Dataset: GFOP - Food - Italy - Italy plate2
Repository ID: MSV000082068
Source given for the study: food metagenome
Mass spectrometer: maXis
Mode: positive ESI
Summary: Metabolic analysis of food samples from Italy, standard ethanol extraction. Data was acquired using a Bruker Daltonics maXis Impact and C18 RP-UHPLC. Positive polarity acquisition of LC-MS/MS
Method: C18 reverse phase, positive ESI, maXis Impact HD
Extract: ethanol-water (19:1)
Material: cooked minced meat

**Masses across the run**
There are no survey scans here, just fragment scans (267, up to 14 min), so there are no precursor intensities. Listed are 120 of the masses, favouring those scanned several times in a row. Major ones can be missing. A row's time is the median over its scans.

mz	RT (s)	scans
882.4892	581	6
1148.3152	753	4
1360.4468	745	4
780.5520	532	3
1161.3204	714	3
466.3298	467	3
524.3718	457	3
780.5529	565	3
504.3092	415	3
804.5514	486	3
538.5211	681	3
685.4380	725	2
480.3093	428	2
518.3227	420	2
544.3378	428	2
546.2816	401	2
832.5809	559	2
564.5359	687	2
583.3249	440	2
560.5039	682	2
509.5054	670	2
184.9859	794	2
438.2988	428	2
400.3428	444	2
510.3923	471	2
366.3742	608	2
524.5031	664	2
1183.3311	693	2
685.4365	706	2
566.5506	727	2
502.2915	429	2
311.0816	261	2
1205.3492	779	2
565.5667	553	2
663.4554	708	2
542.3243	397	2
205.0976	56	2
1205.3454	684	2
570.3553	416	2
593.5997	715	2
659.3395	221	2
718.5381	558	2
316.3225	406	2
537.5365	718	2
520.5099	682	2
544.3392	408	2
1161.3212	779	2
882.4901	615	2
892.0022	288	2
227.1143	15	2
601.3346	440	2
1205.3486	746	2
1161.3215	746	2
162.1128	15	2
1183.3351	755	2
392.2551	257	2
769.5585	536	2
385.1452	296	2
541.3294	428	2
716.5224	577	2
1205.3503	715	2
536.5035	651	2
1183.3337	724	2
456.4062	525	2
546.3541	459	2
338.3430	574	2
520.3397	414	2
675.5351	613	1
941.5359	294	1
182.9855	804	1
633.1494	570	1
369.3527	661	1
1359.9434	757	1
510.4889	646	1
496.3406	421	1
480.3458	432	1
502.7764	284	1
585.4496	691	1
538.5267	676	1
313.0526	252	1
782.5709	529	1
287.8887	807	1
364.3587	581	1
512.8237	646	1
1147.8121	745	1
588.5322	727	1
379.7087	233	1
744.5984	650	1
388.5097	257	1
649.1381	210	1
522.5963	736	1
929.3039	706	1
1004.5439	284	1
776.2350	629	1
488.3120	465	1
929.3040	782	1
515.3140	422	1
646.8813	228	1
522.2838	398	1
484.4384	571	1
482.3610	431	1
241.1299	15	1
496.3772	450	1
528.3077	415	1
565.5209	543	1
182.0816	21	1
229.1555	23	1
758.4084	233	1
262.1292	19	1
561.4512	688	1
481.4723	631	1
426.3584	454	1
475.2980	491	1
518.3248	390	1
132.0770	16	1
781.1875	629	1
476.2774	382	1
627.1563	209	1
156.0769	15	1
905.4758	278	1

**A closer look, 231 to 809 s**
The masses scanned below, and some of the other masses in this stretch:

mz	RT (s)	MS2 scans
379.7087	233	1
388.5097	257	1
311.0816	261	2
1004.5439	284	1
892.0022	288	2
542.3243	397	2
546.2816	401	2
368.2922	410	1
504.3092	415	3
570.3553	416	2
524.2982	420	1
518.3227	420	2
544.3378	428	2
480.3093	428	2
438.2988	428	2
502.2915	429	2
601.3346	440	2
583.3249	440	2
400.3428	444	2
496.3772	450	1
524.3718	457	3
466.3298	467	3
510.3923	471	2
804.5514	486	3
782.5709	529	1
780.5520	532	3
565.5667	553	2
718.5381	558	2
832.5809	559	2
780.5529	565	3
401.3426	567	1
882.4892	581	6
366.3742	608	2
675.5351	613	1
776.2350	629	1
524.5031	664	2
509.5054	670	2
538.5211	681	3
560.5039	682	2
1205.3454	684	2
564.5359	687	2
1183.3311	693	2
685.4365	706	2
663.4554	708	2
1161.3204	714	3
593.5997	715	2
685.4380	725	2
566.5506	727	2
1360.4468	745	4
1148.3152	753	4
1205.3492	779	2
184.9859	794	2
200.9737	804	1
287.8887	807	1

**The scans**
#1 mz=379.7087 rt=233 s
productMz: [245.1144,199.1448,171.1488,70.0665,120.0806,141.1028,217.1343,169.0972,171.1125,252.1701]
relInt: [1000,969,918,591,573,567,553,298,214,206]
Low-mass fragments fit 141.1028 C7H13N2O+, 120.0806 C8H10N+. Possible markers: 120.0806 (phenylalanine immonium). No confident formula. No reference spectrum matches.

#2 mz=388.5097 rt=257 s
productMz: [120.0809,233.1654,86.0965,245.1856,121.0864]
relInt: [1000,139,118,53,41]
Low-mass fragments fit 120.0809 C8H10N+, 86.0965 C5H12N+. Possible markers: 120.0809 (phenylalanine immonium). No confident formula. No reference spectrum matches.

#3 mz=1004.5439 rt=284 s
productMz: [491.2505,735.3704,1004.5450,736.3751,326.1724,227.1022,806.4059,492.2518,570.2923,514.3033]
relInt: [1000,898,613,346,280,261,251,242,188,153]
Tentative composition C51H74N9O12+. (p = 0.58).
Peak assignments:
  m/z 1004.5450 C51H74N9O12+ (precursor)
  m/z 806.4059 C36H56N9O12+
  m/z 227.1022 C8H13N5O3+•

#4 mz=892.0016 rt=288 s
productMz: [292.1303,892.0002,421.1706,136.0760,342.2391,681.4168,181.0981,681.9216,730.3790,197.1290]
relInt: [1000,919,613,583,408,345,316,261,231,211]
Low-mass fragments fit 136.0760 C8H10NO+. Possible markers: 136.0760 (tyrosine immonium). No confident formula. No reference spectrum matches.

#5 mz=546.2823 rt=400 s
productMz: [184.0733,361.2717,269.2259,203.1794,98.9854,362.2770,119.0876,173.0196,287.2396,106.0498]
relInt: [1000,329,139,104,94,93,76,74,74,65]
A weak lead: LPS 20:4, C26H44NO9P, [M+H]+. (p = 0.56).
Peak assignments:
  m/z 203.1794 C15H23+
  m/z 184.0733 C5H15NO4P+
  m/z 106.0498 C3H8NO3+
  m/z 98.9854 H4O4P+

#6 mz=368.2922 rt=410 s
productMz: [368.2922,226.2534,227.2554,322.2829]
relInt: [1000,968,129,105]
Tentative formulas, best first: C20H38N3O3+, score 0.17. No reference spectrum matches.

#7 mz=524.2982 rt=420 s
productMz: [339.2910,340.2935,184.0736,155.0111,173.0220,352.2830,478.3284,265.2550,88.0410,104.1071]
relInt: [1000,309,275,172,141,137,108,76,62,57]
A weak lead: LPS 18:1, C24H46NO9P, [M+H]+. (p = 0.65).
Peak assignments:
  m/z 339.2910 C21H39O3+
  m/z 184.0736 C5H15NO4P+
  m/z 173.0220 C3H10O6P+
  m/z 155.0111 C3H8O5P+
  m/z 104.1071 C5H14NO+

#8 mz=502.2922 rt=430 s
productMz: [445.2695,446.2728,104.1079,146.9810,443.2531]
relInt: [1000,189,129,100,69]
Ion C23H46NNaO7P+, likely [M+Na]+ of C23H46NO7P; structure open. (p = 0.89).
Peak assignments:
  m/z 445.2695 C21H43NaO6P+ (C2H3NO lost)
  m/z 443.2531 C21H41NaO6P+ (C2H5NO lost)
  m/z 104.1079 C5H14NO+

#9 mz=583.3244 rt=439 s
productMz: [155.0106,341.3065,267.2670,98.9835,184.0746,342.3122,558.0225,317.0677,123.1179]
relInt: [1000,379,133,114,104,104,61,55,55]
Likely the lipid LPI 18:0 (C27H53O12P, [M+H-H2O]+). (p = 0.77).
Peak assignments:
  m/z 341.3065 C21H41O3+
  m/z 155.0106 C3H8O5P+
  m/z 123.1179 C9H15+
  m/z 98.9835 H4O4P+

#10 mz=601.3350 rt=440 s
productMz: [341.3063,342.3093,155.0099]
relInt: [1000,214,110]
Likely the lipid LPI 18:0 (C27H53O12P, [M+H]+). (p = 0.78).
Peak assignments:
  m/z 341.3063 C21H41O3+
  m/z 155.0099 C3H8O5P+

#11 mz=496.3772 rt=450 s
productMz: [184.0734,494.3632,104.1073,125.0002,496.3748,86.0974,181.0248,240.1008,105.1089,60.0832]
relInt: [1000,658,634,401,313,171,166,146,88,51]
Likely the lipid LPC O-17:0 (C25H54NO6P, [M+H]+). (p = 0.76).
Peak assignments:
  m/z 496.3748 C25H55NO6P+ (precursor)
  m/z 240.1008 C8H19NO5P+
  m/z 184.0734 C5H15NO4P+
  m/z 125.0002 C2H6O4P+
  m/z 104.1073 C5H14NO+
  m/z 86.0974 C5H12N+

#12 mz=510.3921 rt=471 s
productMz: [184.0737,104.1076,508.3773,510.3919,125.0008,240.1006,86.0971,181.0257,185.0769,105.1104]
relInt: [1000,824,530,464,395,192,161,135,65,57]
Ion C26H57NO6P+, likely [M+H]+ of C26H56NO6P; structure open. (p = 0.98). Class: Glycerophospholipids.
Peak assignments:
  m/z 510.3919 C26H57NO6P+ (precursor)
  m/z 240.1006 C8H19NO5P+
  m/z 184.0737 C5H15NO4P+
  m/z 181.0257 C5H10O5P+
  m/z 125.0008 C2H6O4P+
  m/z 104.1076 C5H14NO+
  m/z 86.0971 C5H12N+

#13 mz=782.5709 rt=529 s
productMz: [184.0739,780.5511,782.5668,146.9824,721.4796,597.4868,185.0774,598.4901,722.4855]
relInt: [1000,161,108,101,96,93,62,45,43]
Tentative composition C44H81NO8P+. (p = 0.70).
Peak assignments:
  m/z 782.5668 C44H81NO8P+ (precursor)
  m/z 597.4868 C32H70O7P+
  m/z 184.0739 C5H15NO4P+

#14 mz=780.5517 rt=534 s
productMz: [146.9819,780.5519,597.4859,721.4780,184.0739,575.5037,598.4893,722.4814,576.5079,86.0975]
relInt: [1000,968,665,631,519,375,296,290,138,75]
A weak lead: PC 34:2, C42H80NO8P, [M+Na]+. (p = 0.61).
Peak assignments:
  m/z 780.5519 C42H80NNaO8P+ (precursor)
  m/z 721.4780 C39H71NaO8P+ (C3H9N lost)
  m/z 146.9819 C2H5NaO4P+
  m/z 86.0975 C5H12N+

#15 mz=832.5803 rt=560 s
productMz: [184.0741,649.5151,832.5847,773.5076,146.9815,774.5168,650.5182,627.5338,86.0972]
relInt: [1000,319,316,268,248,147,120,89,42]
Tentative composition C46H84NNaO8P+. (p = 0.61).
Peak assignments:
  m/z 832.5847 C46H84NNaO8P+ (precursor)
  m/z 774.5168 C43H76NaO8P+•
  m/z 627.5338 C39H72NaO4+
  m/z 146.9815 C2H5NaO4P+
  m/z 86.0972 C5H12N+

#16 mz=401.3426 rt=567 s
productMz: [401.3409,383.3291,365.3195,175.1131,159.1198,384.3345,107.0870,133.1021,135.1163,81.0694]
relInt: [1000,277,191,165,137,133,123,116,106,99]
The ion is C27H45O2+. A better scan would help confirm this.

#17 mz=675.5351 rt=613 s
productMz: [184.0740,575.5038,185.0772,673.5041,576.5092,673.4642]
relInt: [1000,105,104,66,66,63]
Tentative formulas, best first: C37H75N2O6S+, score 0.41. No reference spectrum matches.

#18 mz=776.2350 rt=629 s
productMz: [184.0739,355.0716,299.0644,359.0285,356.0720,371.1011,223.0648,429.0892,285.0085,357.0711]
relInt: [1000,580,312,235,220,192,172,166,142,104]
Reads as siloxane background ion. (p = 0.95)

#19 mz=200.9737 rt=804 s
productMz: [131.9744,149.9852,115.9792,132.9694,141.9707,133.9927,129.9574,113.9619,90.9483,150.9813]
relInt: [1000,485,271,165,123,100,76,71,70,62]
Reads as inorganic or metal-containing ion. (p = 0.80)

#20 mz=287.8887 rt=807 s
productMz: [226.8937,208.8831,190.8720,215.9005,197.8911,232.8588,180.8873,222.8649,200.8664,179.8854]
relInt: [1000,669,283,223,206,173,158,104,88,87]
Reads as inorganic or metal-containing ion. (p = 0.80)

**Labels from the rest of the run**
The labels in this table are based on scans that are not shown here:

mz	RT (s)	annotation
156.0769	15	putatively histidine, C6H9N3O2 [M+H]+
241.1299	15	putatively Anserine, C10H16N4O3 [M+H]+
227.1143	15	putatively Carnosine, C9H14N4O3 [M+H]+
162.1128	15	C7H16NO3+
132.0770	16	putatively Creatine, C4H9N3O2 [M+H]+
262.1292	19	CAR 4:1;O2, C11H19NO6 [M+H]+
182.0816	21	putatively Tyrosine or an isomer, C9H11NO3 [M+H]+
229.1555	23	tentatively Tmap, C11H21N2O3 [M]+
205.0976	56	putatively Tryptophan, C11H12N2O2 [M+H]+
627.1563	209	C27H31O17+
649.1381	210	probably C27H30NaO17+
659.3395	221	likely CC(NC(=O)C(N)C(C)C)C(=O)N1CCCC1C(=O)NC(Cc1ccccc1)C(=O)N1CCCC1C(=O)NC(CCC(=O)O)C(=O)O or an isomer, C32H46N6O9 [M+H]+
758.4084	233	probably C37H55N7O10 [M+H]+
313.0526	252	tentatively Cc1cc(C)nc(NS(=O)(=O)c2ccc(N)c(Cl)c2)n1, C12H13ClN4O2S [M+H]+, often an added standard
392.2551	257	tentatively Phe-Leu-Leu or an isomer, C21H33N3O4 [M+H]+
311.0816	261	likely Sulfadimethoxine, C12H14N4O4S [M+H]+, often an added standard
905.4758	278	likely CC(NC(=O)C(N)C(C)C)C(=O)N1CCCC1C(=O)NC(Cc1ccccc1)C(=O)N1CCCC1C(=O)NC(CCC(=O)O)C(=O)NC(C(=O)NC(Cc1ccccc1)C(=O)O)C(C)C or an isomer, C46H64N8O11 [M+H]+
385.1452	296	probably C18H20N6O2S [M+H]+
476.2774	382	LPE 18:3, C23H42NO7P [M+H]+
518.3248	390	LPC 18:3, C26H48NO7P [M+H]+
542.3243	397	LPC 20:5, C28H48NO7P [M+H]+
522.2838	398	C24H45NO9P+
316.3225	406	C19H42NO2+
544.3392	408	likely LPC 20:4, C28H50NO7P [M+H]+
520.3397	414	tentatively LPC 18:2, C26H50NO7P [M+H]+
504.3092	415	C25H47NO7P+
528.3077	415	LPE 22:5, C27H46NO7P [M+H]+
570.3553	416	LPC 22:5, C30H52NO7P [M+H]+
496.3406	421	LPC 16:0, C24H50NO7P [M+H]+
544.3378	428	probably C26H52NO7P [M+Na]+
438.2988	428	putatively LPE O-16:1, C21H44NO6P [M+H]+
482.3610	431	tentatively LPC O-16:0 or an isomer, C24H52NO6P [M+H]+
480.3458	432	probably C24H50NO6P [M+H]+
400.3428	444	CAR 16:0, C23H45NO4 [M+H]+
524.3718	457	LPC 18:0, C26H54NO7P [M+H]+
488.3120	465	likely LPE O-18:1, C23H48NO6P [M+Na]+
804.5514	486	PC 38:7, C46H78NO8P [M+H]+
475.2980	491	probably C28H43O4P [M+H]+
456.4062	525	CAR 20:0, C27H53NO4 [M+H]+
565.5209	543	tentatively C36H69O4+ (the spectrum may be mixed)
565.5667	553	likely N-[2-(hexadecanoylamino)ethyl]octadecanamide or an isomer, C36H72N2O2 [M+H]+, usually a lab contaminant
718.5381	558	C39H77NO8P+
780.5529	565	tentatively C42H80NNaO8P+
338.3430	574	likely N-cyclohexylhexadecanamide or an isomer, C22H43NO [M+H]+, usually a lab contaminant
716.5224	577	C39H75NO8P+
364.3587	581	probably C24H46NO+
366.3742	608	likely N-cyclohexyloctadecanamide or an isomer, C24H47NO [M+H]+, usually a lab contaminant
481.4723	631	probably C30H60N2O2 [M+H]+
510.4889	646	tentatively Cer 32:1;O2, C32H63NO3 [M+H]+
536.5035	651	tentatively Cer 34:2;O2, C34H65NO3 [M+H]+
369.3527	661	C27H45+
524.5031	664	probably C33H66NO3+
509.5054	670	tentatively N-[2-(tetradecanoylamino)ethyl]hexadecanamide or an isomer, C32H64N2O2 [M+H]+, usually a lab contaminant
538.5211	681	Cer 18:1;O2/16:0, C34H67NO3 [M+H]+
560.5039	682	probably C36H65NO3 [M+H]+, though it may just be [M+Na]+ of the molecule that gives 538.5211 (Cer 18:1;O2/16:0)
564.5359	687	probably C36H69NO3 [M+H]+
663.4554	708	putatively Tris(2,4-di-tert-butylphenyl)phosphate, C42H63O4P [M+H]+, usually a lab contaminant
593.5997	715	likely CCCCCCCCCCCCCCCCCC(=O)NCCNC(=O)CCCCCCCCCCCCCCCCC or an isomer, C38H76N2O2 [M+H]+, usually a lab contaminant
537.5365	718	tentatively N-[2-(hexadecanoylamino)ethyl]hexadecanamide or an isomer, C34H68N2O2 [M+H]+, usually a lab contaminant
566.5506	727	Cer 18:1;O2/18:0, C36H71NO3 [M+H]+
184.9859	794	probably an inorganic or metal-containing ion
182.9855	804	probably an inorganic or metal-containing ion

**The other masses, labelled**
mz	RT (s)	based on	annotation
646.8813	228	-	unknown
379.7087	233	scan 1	unknown
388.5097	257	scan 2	unknown
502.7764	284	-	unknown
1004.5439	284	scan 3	tentatively C51H74N9O12+
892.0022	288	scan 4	unknown
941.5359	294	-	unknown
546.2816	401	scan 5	tentatively LPS 20:4, C26H44NO9P [M+H]+
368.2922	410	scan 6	unknown
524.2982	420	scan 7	tentatively LPS 18:1, C24H46NO9P [M+H]+
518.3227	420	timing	probably [M+Na]+ of the molecule that gives 496.3406 (LPC 16:0)
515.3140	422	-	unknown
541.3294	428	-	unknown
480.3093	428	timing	probably [M+H]+ of the molecule that gives 502.2915 (C23H46NO7P)
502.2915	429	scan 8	probably C23H46NO7P [M+Na]+
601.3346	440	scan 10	likely LPI 18:0, C27H53O12P [M+H]+
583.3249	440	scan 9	likely LPI 18:0, C27H53O12P [M+H-H2O]+
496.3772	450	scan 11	likely LPC O-17:0, C25H54NO6P [M+H]+
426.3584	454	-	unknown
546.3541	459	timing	probably [M+Na]+ of the molecule that gives 524.3718 (LPC 18:0)
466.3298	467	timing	probably [M+H]+ of the molecule that gives 488.3120 (likely LPE O-18:1)
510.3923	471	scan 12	probably C26H56NO6P [M+H]+
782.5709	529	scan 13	tentatively C44H81NO8P+
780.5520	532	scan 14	tentatively PC 34:2, C42H80NO8P [M+Na]+
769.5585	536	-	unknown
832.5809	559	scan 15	tentatively C46H84NNaO8P+
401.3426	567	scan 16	probably C27H45O2+
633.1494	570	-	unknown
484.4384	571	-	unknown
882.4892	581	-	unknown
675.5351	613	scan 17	unknown
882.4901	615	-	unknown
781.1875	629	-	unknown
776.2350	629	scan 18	probably a siloxane background ion
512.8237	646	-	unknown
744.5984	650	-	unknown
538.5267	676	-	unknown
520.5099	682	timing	probably [M+H-H2O]+ of the molecule that gives 538.5211 (Cer 18:1;O2/16:0)
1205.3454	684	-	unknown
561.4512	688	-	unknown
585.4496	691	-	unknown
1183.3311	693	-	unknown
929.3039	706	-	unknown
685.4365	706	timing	probably [M+Na]+ of the molecule that gives 663.4554 (putatively Tris(2,4-di-tert-butylphenyl)phosphate), usually a lab contaminant
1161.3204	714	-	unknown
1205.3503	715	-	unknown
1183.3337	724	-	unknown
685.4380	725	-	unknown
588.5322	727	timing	probably [M+Na]+ of the molecule that gives 566.5506 (Cer 18:1;O2/18:0)
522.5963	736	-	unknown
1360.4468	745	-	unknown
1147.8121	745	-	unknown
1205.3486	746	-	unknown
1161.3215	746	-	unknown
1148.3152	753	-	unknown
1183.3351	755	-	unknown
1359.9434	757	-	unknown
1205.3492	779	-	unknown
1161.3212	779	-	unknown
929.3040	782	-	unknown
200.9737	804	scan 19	probably an inorganic or metal-containing ion
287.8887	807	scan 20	probably an inorganic or metal-containing ion

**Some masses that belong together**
- At 421 s, 2 masses probably come from one molecule, LPC 16:0 (C24H50NO7P): 496.3406 [M+H]+ and 518.3227 [M+Na]+.
- At 429 s, 2 masses probably come from one molecule, C23H46NO7P: 502.2915 [M+Na]+ and 480.3093 [M+H]+.
- At 457 s, 2 masses probably come from one molecule, LPC 18:0 (C26H54NO7P): 524.3718 [M+H]+ and 546.3541 [M+Na]+.
- At 465 s, 2 masses probably come from one molecule, likely LPE O-18:1 (C23H48NO6P): 488.3120 [M+Na]+ and 466.3298 [M+H]+.
- At 681 s, 2 masses probably come from one molecule, Cer 18:1;O2/16:0 (C34H67NO3): 538.5211 [M+H]+ and 520.5099 [M+H-H2O]+.
- At 708 s, 2 masses probably come from one molecule, putatively Tris(2,4-di-tert-butylphenyl)phosphate (C42H63O4P), usually a lab contaminant: 663.4554 [M+H]+ and 685.4365 [M+Na]+.
- At 727 s, 2 masses probably come from one molecule, Cer 18:1;O2/18:0 (C36H71NO3): 566.5506 [M+H]+ and 588.5322 [M+Na]+.